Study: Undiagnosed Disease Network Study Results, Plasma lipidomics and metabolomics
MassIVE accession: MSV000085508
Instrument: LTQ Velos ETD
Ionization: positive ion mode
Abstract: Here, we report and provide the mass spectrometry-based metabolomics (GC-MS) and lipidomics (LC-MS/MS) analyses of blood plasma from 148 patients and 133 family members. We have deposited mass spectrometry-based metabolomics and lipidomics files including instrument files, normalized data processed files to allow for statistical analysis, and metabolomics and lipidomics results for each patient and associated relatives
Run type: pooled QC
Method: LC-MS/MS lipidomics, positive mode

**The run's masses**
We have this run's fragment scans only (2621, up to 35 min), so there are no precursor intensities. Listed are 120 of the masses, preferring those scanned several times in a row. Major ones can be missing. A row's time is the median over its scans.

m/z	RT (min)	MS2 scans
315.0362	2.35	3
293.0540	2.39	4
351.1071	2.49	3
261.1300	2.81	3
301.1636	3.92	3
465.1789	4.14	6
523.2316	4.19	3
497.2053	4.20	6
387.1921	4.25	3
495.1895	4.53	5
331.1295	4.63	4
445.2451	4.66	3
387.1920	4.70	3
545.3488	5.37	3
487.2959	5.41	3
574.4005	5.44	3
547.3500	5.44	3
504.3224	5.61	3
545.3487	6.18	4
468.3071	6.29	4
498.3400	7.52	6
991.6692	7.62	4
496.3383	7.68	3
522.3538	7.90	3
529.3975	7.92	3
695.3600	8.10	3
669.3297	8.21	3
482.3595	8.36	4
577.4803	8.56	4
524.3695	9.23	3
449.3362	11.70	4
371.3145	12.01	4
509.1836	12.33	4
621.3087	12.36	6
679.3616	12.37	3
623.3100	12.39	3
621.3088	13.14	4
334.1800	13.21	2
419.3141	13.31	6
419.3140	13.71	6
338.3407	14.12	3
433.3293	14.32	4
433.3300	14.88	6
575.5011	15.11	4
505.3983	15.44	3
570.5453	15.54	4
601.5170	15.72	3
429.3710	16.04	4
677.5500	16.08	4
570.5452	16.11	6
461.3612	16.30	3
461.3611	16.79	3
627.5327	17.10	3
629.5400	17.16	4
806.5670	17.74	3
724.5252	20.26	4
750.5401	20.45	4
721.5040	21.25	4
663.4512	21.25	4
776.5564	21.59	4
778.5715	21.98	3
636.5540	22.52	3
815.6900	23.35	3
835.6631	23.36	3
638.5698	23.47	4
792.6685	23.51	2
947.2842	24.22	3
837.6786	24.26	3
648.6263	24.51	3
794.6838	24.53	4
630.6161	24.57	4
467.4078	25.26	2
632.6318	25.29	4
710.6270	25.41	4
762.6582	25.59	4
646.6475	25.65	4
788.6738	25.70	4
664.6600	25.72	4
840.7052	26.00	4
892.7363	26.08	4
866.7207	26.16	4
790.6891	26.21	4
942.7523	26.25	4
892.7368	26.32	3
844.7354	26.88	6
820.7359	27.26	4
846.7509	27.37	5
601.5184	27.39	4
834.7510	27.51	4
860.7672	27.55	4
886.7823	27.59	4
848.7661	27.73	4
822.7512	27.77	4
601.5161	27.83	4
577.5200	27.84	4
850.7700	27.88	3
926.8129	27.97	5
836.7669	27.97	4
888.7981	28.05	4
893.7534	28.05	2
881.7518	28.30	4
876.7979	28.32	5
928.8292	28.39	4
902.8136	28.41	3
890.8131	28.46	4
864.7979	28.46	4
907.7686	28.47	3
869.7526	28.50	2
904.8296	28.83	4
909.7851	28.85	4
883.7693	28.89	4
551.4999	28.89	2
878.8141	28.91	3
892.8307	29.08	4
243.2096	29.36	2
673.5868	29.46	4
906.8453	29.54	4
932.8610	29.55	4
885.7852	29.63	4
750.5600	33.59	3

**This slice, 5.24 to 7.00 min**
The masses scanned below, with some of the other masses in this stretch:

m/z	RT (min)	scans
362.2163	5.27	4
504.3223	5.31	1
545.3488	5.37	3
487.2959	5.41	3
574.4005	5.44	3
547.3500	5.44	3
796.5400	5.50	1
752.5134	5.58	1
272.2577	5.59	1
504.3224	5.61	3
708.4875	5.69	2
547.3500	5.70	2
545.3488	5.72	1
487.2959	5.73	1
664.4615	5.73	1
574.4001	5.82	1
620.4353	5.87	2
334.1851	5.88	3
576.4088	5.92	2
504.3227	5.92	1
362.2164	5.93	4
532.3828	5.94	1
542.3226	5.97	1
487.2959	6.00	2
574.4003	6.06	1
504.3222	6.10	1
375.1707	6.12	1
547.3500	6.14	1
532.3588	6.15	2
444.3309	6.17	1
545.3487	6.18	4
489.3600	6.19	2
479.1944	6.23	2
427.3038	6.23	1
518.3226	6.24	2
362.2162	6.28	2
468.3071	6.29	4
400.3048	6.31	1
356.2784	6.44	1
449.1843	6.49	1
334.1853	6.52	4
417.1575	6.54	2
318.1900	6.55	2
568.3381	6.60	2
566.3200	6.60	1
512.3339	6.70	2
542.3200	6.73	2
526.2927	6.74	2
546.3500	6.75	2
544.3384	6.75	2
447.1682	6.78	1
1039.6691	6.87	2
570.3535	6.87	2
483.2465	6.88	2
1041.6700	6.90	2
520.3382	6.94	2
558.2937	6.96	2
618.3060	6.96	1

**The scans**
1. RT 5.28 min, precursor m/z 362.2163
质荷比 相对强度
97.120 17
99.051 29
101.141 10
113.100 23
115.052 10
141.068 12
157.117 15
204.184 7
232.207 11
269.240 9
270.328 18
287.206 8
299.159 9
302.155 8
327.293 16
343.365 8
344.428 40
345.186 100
The ion is C17H32NO7+. A better scan would help confirm this.

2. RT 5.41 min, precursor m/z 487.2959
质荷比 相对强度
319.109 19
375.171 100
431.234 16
Tentatively CC(C)(C)c1cc2c(c(C(C)(C)C)c1)OP(=O)(O)Oc1c(cc(C(C)(C)C)cc1C(C)(C)C)C2 (C29H43O4P, [M+H]+). Likely class: Organic phosphoric acids and derivatives.
Chance of each structure for C29H43O4P [M+H]+: 0.54 CC(C)(C)c1cc2c(c(C(C)(C)C)c1)OP(=O)(O)Oc1c(cc(C(C)(C)C)cc1C(C)(C)C)C2 | 0.04 CC(C)(C)c1ccc2c(C(C)(C)C)c1Cc1c(C(C)(C)C)ccc(c1C(C)(C)C)OP(=O)(O)O2 | 0.04 COP1(=O)Oc2c(cc(C(C)(C)C)cc2C(C)(C)C)-c2cc(C(C)(C)C)cc(C(C)(C)C)c2O1 | 0.04 CC(C)(C)c1cc2c(c(C(C)(C)C)c1)Cc1c(cc(C(C)(C)C)cc1C(C)(C)C)OP(=O)(O)O2 | 0.34 none of these
Peaks: 319.109 C17H20O4P+ | 375.171 C21H28O4P+ | 431.234 C25H36O4P+ loss of C4H8

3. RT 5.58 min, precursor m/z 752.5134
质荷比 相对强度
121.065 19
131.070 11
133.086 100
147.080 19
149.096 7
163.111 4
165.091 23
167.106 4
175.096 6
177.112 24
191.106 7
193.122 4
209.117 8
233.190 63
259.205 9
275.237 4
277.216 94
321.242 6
[M+NH4]+ of C38H70O13; a weak lead is CC(C)(C)CC(C)(C)c1ccc(OCCOCCOCCOCCOCCOCCOCCOCCOCCOCCOCCOCCO)cc1 or something close to it.
Chance of each structure for C38H70O13 [M+NH4]+: 0.42 CC(C)(C)CC(C)(C)c1ccc(OCCOCCOCCOCCOCCOCCOCCOCCOCCOCCOCCOCCO)cc1 | 0.17 CCCCCCCCc1ccc(OCCOCCOCCOCCOCCOCCOCCOCCOCCOCCOCCOCCO)cc1 | 0.41 none of these
Peaks: 121.065 C8H9O+ | 131.070 C6H11O3+ | 133.086 C6H13O3+ | 147.080 C10H11O+ | 149.096 C10H13O+ | 163.111 C11H15O+ | 165.091 C10H13O2+ | 175.096 C8H15O4+ | 177.112 C8H17O4+ | 191.106 C12H15O2+ | 209.117 C12H17O3+ | 233.190 C16H25O+ | 259.205 C18H27O+ | 275.237 C19H31O+ | 277.216 C18H29O2+ | 321.242 C20H33O3+

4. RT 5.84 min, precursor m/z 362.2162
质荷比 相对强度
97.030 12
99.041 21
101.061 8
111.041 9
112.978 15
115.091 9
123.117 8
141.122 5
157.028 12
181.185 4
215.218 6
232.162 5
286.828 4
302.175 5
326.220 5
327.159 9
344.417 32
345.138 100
The ion is C17H32NO7+. A better scan would help confirm this. Some main peaks are unassigned, so the spectrum may be mixed.

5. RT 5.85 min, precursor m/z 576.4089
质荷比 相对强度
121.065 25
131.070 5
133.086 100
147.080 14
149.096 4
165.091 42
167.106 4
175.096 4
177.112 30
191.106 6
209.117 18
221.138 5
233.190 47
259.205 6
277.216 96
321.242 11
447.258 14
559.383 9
Tentatively Anapoe-X-114, CC(C)(C)CC(C)(C)c1ccc(OCCOCCOCCOCCOCCOCCOCCOCCO)cc1 (C30H54O9, [M+NH4]+). Likely class: Benzene and substituted derivatives.
Chance of each structure for C30H54O9 [M+NH4]+: 0.61 Anapoe-X-114, CC(C)(C)CC(C)(C)c1ccc(OCCOCCOCCOCCOCCOCCOCCOCCO)cc1 | 0.39 none of these
Peaks: 121.065 C8H9O+ | 131.070 C6H11O3+ | 133.086 C6H13O3+ | 147.080 C10H11O+ | 149.096 C10H13O+ | 165.091 C10H13O2+ | 177.112 C8H17O4+ | 191.106 C12H15O2+ | 209.117 C12H17O3+ | 221.138 C10H21O5+ | 233.190 C16H25O+ | 259.205 C18H27O+ | 277.216 C18H29O2+ | 447.258 C22H39O9+ | 559.383 C30H55O9+ loss of NH3

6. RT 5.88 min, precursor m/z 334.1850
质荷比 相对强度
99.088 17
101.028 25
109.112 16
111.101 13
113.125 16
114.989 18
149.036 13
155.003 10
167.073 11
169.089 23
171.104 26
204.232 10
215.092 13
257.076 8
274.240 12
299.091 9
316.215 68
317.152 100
Ion formula probably C15H28NO7+. A better scan would help confirm this. Some main peaks are unassigned, so the spectrum may be mixed.

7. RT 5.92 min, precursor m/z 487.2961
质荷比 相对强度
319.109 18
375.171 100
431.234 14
Tentatively CC(C)(C)c1cc2c(c(C(C)(C)C)c1)OP(=O)(O)Oc1c(cc(C(C)(C)C)cc1C(C)(C)C)C2 (C29H43O4P, [M+H]+). Likely class: Organic phosphoric acids and derivatives.
Chance of each structure for C29H43O4P [M+H]+: 0.54 CC(C)(C)c1cc2c(c(C(C)(C)C)c1)OP(=O)(O)Oc1c(cc(C(C)(C)C)cc1C(C)(C)C)C2 | 0.04 CC(C)(C)c1ccc2c(C(C)(C)C)c1Cc1c(C(C)(C)C)ccc(c1C(C)(C)C)OP(=O)(O)O2 | 0.04 COP1(=O)Oc2c(cc(C(C)(C)C)cc2C(C)(C)C)-c2cc(C(C)(C)C)cc(C(C)(C)C)c2O1 | 0.04 CC(C)(C)c1cc2c(c(C(C)(C)C)c1)Cc1c(cc(C(C)(C)C)cc1C(C)(C)C)OP(=O)(O)O2 | 0.34 none of these
Peaks: 319.109 C17H20O4P+ | 375.171 C21H28O4P+ | 431.234 C25H36O4P+ loss of C4H8

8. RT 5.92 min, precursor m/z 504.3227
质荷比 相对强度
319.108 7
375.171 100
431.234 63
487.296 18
Comes out with scan 7, and the two masses fit one molecule, C29H43O4P, as [M+H]+ there and [M+NH4]+ here. So this ion is probably C29H47NO4P+.
Chance of each structure for C29H43O4P [M+NH4]+: 0.47 CC(C)(C)c1cc2c(c(C(C)(C)C)c1)OP(=O)(O)Oc1c(cc(C(C)(C)C)cc1C(C)(C)C)C2 | 0.53 none of these
Peaks: 319.108 C17H20O4P+ | 375.171 C21H28O4P+ | 431.234 C25H36O4P+ loss of C4H11N | 487.296 C29H44O4P+ loss of NH3

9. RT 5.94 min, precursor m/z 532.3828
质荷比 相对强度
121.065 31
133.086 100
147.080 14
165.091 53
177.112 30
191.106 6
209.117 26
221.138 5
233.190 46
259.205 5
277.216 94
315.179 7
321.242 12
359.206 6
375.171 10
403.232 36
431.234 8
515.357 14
[M+NH4]+ of C28H50O8, probably CC(C)(C)CC(C)(C)c1ccc(OCCOCCOCCOCCOCCOCCOCCO)cc1. Likely class: Benzene and substituted derivatives.
Chance of each structure for C28H50O8 [M+NH4]+: 0.73 CC(C)(C)CC(C)(C)c1ccc(OCCOCCOCCOCCOCCOCCOCCO)cc1 | 0.27 none of these
Peaks: 121.065 C8H9O+ | 147.080 C10H11O+ | 165.091 C10H13O2+ | 191.106 C12H15O2+ | 209.117 C12H17O3+ | 233.190 C16H25O+ (piece *CCOc1ccc(C(C)(C)CC(C)(C)C)cc1) | 259.205 C18H27O+ | 277.216 C18H29O2+ (piece *CCOCCOc1ccc(C(C)(C)CC(C)(C)C)cc1) | 315.179 C16H27O6+ | 359.206 C18H31O7+ | 403.232 C20H35O8+ (piece *c1ccc(OCCOCCOCCOCCOCCOCCOCCO)cc1) | 515.357 C28H51O8+ loss of NH3

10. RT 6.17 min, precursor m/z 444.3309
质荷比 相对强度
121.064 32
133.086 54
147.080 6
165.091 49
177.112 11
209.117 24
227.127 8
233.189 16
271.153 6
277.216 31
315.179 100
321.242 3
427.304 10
[M+NH4]+ of C24H42O6, probably CC(C)(C)CC(C)(C)c1ccc(OCCOCCOCCOCCOCCO)cc1. Likely class: Benzene and substituted derivatives.
Chance of each structure for C24H42O6 [M+NH4]+: 0.71 CC(C)(C)CC(C)(C)c1ccc(OCCOCCOCCOCCOCCO)cc1 | 0.04 CCCCCC(C)(C)c1ccc(OCCOCCOCCOCCOCCO)cc1 | 0.25 none of these
Peaks: 121.064 C8H9O+ | 147.080 C10H11O+ | 165.091 C10H13O2+ | 209.117 C12H17O3+ | 227.127 C12H19O4+ | 233.189 C16H25O+ (piece *CCOc1ccc(C(C)(C)CC(C)(C)C)cc1) | 271.153 C14H23O5+ | 315.179 C16H27O6+ (piece *c1ccc(OCCOCCOCCOCCOCCO)cc1) | 427.304 C24H43O6+ loss of NH3

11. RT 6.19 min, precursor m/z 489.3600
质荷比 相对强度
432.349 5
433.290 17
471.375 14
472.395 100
Ion formula probably C26H50NO7+. The selected precursor is its M+1 isotope peak.

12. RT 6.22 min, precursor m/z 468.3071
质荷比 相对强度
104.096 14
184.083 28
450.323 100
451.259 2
The ion is C22H47NO7P+. A better scan would help confirm this. Some main peaks are unassigned, so the spectrum may be mixed.

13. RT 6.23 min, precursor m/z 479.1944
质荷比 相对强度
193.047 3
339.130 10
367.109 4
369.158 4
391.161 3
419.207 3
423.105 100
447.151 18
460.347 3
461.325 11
Ion formula probably C21H37O8P2+. A better scan would help confirm this. Some main peaks are unassigned, so the spectrum may be mixed.

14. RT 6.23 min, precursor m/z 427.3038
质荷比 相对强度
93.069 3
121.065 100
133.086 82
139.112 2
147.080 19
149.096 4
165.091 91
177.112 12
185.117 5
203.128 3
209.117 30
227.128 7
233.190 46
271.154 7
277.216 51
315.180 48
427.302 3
Elutes with scan 10, and the two masses fit one molecule, C24H42O6, as [M+NH4]+ there and [M+H]+ here. Tentatively CC(C)(C)CC(C)(C)c1ccc(OCCOCCOCCOCCOCCO)cc1 (C24H42O6, [M+H]+). Likely class: Benzene and substituted derivatives.
Chance of each structure for C24H42O6 [M+H]+: 0.69 CC(C)(C)CC(C)(C)c1ccc(OCCOCCOCCOCCOCCO)cc1 | 0.04 CCCCCC(C)(C)c1ccc(OCCOCCOCCOCCOCCO)cc1 | 0.27 none of these
Peaks: 121.065 C8H9O+ | 147.080 C10H11O+ | 165.091 C10H13O2+ | 185.117 C10H17O3+ | 209.117 C12H17O3+ | 227.128 C12H19O4+ | 233.190 C16H25O+ | 271.154 C14H23O5+ | 277.216 C18H29O2+ | 315.180 C16H27O6+ | 427.302 C24H43O6+ (precursor)

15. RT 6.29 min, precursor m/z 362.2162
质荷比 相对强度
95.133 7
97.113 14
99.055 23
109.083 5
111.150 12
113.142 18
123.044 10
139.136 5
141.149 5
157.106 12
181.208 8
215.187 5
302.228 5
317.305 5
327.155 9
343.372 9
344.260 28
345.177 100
The ion is C17H32NO7+. A better scan would help confirm this.

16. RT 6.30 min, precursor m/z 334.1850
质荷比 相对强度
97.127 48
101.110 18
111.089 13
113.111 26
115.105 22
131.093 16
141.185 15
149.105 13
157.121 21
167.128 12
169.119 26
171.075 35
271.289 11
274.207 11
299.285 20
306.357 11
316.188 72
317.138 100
The ion is C15H28NO7+. A better scan would help confirm this. Some main peaks are unassigned, so the spectrum may be mixed.

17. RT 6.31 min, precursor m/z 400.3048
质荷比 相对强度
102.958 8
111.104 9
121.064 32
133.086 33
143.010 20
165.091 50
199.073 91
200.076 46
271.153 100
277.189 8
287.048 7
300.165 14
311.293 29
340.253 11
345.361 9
[M+NH4]+ of C22H38O5, probably Triton X-45(n=4), CC(C)(C)CC(C)(C)c1ccc(OCCOCCOCCOCCO)cc1. Likely class: Benzene and substituted derivatives.
Chance of each structure for C22H38O5 [M+NH4]+: 0.70 Triton X-45(n=4), CC(C)(C)CC(C)(C)c1ccc(OCCOCCOCCOCCO)cc1 | 0.30 none of these
Peaks: 121.064 C8H9O+ | 165.091 C10H13O2+ | 271.153 C14H23O5+ (piece *c1ccc(OCCOCCOCCOCCO)cc1) | 311.293 C20H39O2+ loss of C2H3NO3

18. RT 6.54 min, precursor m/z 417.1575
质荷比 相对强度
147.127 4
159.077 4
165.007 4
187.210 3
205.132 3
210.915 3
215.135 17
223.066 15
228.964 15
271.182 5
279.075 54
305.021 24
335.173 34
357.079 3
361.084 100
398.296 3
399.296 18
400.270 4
Ion formula probably C19H31O6P2+. A better scan would help confirm this. Some main peaks are unassigned, so the spectrum may be mixed.

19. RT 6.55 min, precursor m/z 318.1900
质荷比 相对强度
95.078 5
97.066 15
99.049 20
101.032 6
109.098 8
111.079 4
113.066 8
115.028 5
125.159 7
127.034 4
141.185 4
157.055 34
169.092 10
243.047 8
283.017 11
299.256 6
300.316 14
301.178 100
The ion is C15H28NO6+. A better scan would help confirm this. Some main peaks are unassigned, so the spectrum may be mixed.

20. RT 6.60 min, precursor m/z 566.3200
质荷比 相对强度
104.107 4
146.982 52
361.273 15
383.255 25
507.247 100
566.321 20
Likely the lipid LPC 20:4 (C28H50NO7P, [M+Na]+).
Peaks: 104.107 C5H14NO+ | 146.982 C2H5NaO4P+ | 361.273 C23H37O3+ | 507.247 C25H41NaO7P+ loss of C3H9N | 566.321 C28H50NNaO7P+ (precursor)

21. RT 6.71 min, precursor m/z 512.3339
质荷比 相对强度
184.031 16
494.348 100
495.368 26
The ion is C24H51NO8P+. A better scan would help confirm this. Some main peaks are unassigned, so the spectrum may be mixed.

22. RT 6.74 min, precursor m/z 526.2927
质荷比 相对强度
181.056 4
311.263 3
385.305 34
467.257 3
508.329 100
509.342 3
The ion is C27H45NO7P+. A better scan would help confirm this.

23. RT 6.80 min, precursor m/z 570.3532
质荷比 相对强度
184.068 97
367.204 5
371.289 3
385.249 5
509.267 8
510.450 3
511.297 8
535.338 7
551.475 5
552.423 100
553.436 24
Ion formula probably C30H53NO7P+. A better scan would help confirm this. Some main peaks are unassigned, so the spectrum may be mixed.

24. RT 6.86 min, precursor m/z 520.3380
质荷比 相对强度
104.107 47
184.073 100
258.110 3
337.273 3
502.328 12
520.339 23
LPC 18:2, C26H50NO7P, [M+H]+; lysophosphatidylcholine by its class-specific fragments.
Peaks: 104.107 C5H14NO+ | 184.073 C5H15NO4P+ | 502.328 C26H49NO6P+ loss of H2O | 520.339 C26H51NO7P+ (precursor)

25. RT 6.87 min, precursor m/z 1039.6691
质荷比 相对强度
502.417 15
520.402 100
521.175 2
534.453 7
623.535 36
Comes out with scan 24, and together they fit one molecule, C26H50NO7P, as [M+H]+ there and [2M+H]+ here. So this ion is probably C52H101N2O14P2+.

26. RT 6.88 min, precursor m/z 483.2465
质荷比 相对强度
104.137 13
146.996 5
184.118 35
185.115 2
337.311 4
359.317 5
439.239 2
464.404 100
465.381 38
Ion formula probably C23H41NaO7P+. This ion alone may not settle the call. Some main peaks are unassigned, so the spectrum may be mixed.

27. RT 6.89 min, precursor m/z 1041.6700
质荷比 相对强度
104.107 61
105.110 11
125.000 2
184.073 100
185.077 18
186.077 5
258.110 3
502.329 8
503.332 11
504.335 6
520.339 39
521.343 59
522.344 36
Ion formula probably C52H101N2O14P2+. The selected precursor is its M+2 isotope peak.

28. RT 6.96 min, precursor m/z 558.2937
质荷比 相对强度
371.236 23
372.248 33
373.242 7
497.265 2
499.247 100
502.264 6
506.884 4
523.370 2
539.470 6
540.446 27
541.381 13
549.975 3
Elutes with scan 24, and the two masses fit one molecule, C26H50NO7P, as [M+H]+ there and [M+K]+ here. Likely the lipid LPC 18:2 (C26H50NO7P, [M+K]+). This ion alone may not settle the call.

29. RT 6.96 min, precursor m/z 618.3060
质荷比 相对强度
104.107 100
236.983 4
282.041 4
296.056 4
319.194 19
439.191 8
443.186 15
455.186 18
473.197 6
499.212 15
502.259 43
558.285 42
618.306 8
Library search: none. No formula scored well. Losses from the precursor: C2H4O2 to 558.285. Fragments with one fitting formula: 104.107 C5H14NO+. Often a marker: 104.107 (choline); isomers are possible.

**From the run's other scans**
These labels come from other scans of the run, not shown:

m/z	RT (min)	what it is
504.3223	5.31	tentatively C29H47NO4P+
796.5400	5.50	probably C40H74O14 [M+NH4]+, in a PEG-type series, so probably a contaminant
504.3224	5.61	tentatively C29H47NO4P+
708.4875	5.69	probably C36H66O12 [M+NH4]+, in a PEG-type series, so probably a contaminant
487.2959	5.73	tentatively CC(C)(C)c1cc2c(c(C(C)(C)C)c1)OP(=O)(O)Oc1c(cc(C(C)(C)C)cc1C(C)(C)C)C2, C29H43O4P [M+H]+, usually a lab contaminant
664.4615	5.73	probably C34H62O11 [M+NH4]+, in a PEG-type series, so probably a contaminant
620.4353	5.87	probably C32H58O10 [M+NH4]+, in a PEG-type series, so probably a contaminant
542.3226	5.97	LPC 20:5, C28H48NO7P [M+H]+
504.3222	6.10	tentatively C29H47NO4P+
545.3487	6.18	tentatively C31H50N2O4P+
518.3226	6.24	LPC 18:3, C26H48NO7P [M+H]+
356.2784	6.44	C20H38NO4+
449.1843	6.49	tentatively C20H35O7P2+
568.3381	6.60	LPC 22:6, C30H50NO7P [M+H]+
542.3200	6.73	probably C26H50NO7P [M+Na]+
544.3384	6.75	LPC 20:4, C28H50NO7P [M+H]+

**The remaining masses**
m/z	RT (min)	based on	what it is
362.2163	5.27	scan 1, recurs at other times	probably C17H32NO7+ (perhaps background, or a peak's tail)
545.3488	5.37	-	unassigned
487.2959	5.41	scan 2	tentatively CC(C)(C)c1cc2c(c(C(C)(C)C)c1)OP(=O)(O)Oc1c(cc(C(C)(C)C)cc1C(C)(C)C)C2, C29H43O4P [M+H]+, usually a lab contaminant
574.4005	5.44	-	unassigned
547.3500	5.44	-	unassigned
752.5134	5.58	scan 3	tentatively CC(C)(C)CC(C)(C)c1ccc(OCCOCCOCCOCCOCCOCCOCCOCCOCCOCCOCCOCCO)cc1 or an isomer, C38H70O13 [M+NH4]+, usually a lab contaminant
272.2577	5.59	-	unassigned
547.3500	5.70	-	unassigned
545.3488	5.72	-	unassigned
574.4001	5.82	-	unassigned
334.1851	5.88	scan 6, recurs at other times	tentatively C15H28NO7+ (the spectrum may be mixed) (perhaps background, or a peak's tail)
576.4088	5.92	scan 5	tentatively Anapoe-X-114, C30H54O9 [M+NH4]+, usually a lab contaminant
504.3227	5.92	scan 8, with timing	probably [M+NH4]+ of the molecule that gives 487.2959 (C29H43O4P), usually a lab contaminant
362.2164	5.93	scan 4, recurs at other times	probably C17H32NO7+ (the spectrum may be mixed) (perhaps background, or a peak's tail)
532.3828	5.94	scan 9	likely CC(C)(C)CC(C)(C)c1ccc(OCCOCCOCCOCCOCCOCCOCCO)cc1, C28H50O8 [M+NH4]+, usually a lab contaminant
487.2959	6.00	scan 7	tentatively CC(C)(C)c1cc2c(c(C(C)(C)C)c1)OP(=O)(O)Oc1c(cc(C(C)(C)C)cc1C(C)(C)C)C2, C29H43O4P [M+H]+, usually a lab contaminant
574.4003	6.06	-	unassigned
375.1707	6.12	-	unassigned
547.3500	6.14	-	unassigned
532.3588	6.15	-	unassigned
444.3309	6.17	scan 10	likely CC(C)(C)CC(C)(C)c1ccc(OCCOCCOCCOCCOCCO)cc1, C24H42O6 [M+NH4]+, usually a lab contaminant
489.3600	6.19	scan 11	perhaps an isotope peak of C26H50NO7+
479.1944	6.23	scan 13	tentatively C21H37O8P2+ (the spectrum may be mixed)
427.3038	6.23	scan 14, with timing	probably [M+H]+ of the molecule that gives 444.3309 (likely CC(C)(C)CC(C)(C)c1ccc(OCCOCCOCCOCCOCCO)cc1), usually a lab contaminant
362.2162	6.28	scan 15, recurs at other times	probably C17H32NO7+ (perhaps background, or a peak's tail)
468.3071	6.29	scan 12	probably C22H47NO7P+ (the spectrum may be mixed)
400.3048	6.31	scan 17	likely Triton X-45(n=4), C22H38O5 [M+NH4]+, usually a lab contaminant
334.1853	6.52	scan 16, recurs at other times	probably C15H28NO7+ (the spectrum may be mixed) (perhaps background, or a peak's tail)
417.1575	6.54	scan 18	tentatively C19H31O6P2+ (the spectrum may be mixed)
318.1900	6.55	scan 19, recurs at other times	probably C15H28NO6+ (the spectrum may be mixed) (perhaps background, or a peak's tail)
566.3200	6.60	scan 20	likely LPC 20:4, C28H50NO7P [M+Na]+
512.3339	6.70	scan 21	probably C24H51NO8P+ (the spectrum may be mixed)
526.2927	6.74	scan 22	probably C27H45NO7P+
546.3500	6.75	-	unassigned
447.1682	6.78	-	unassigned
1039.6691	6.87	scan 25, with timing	probably [2M+H]+ of the molecule that gives 520.3382 (LPC 18:2)
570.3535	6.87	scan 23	tentatively C30H53NO7P+ (the spectrum may be mixed)
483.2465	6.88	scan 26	tentatively C23H41NaO7P+ (the spectrum may be mixed)
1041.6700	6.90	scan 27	perhaps an isotope peak of C52H101N2O14P2+
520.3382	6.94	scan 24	LPC 18:2, C26H50NO7P [M+H]+
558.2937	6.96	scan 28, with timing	probably [M+K]+ of the molecule that gives 520.3382 (LPC 18:2)
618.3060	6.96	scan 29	unassigned

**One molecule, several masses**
- At 6.00 min, 2 masses probably come from one molecule, tentatively CC(C)(C)c1cc2c(c(C(C)(C)C)c1)OP(=O)(O)Oc1c(cc(C(C)(C)C)cc1C(C)(C)C)C2 (C29H43O4P), usually a lab contaminant: 487.2959 [M+H]+ and 504.3227 [M+NH4]+.
- At 6.17 min, 2 masses probably come from one molecule, likely CC(C)(C)CC(C)(C)c1ccc(OCCOCCOCCOCCOCCO)cc1 (C24H42O6), usually a lab contaminant: 444.3309 [M+NH4]+ and 427.3038 [M+H]+.
- At 6.94 min, 3 masses probably come from one molecule, LPC 18:2 (C26H50NO7P): 520.3382 [M+H]+, 558.2937 [M+K]+ and 1039.6691 [2M+H]+.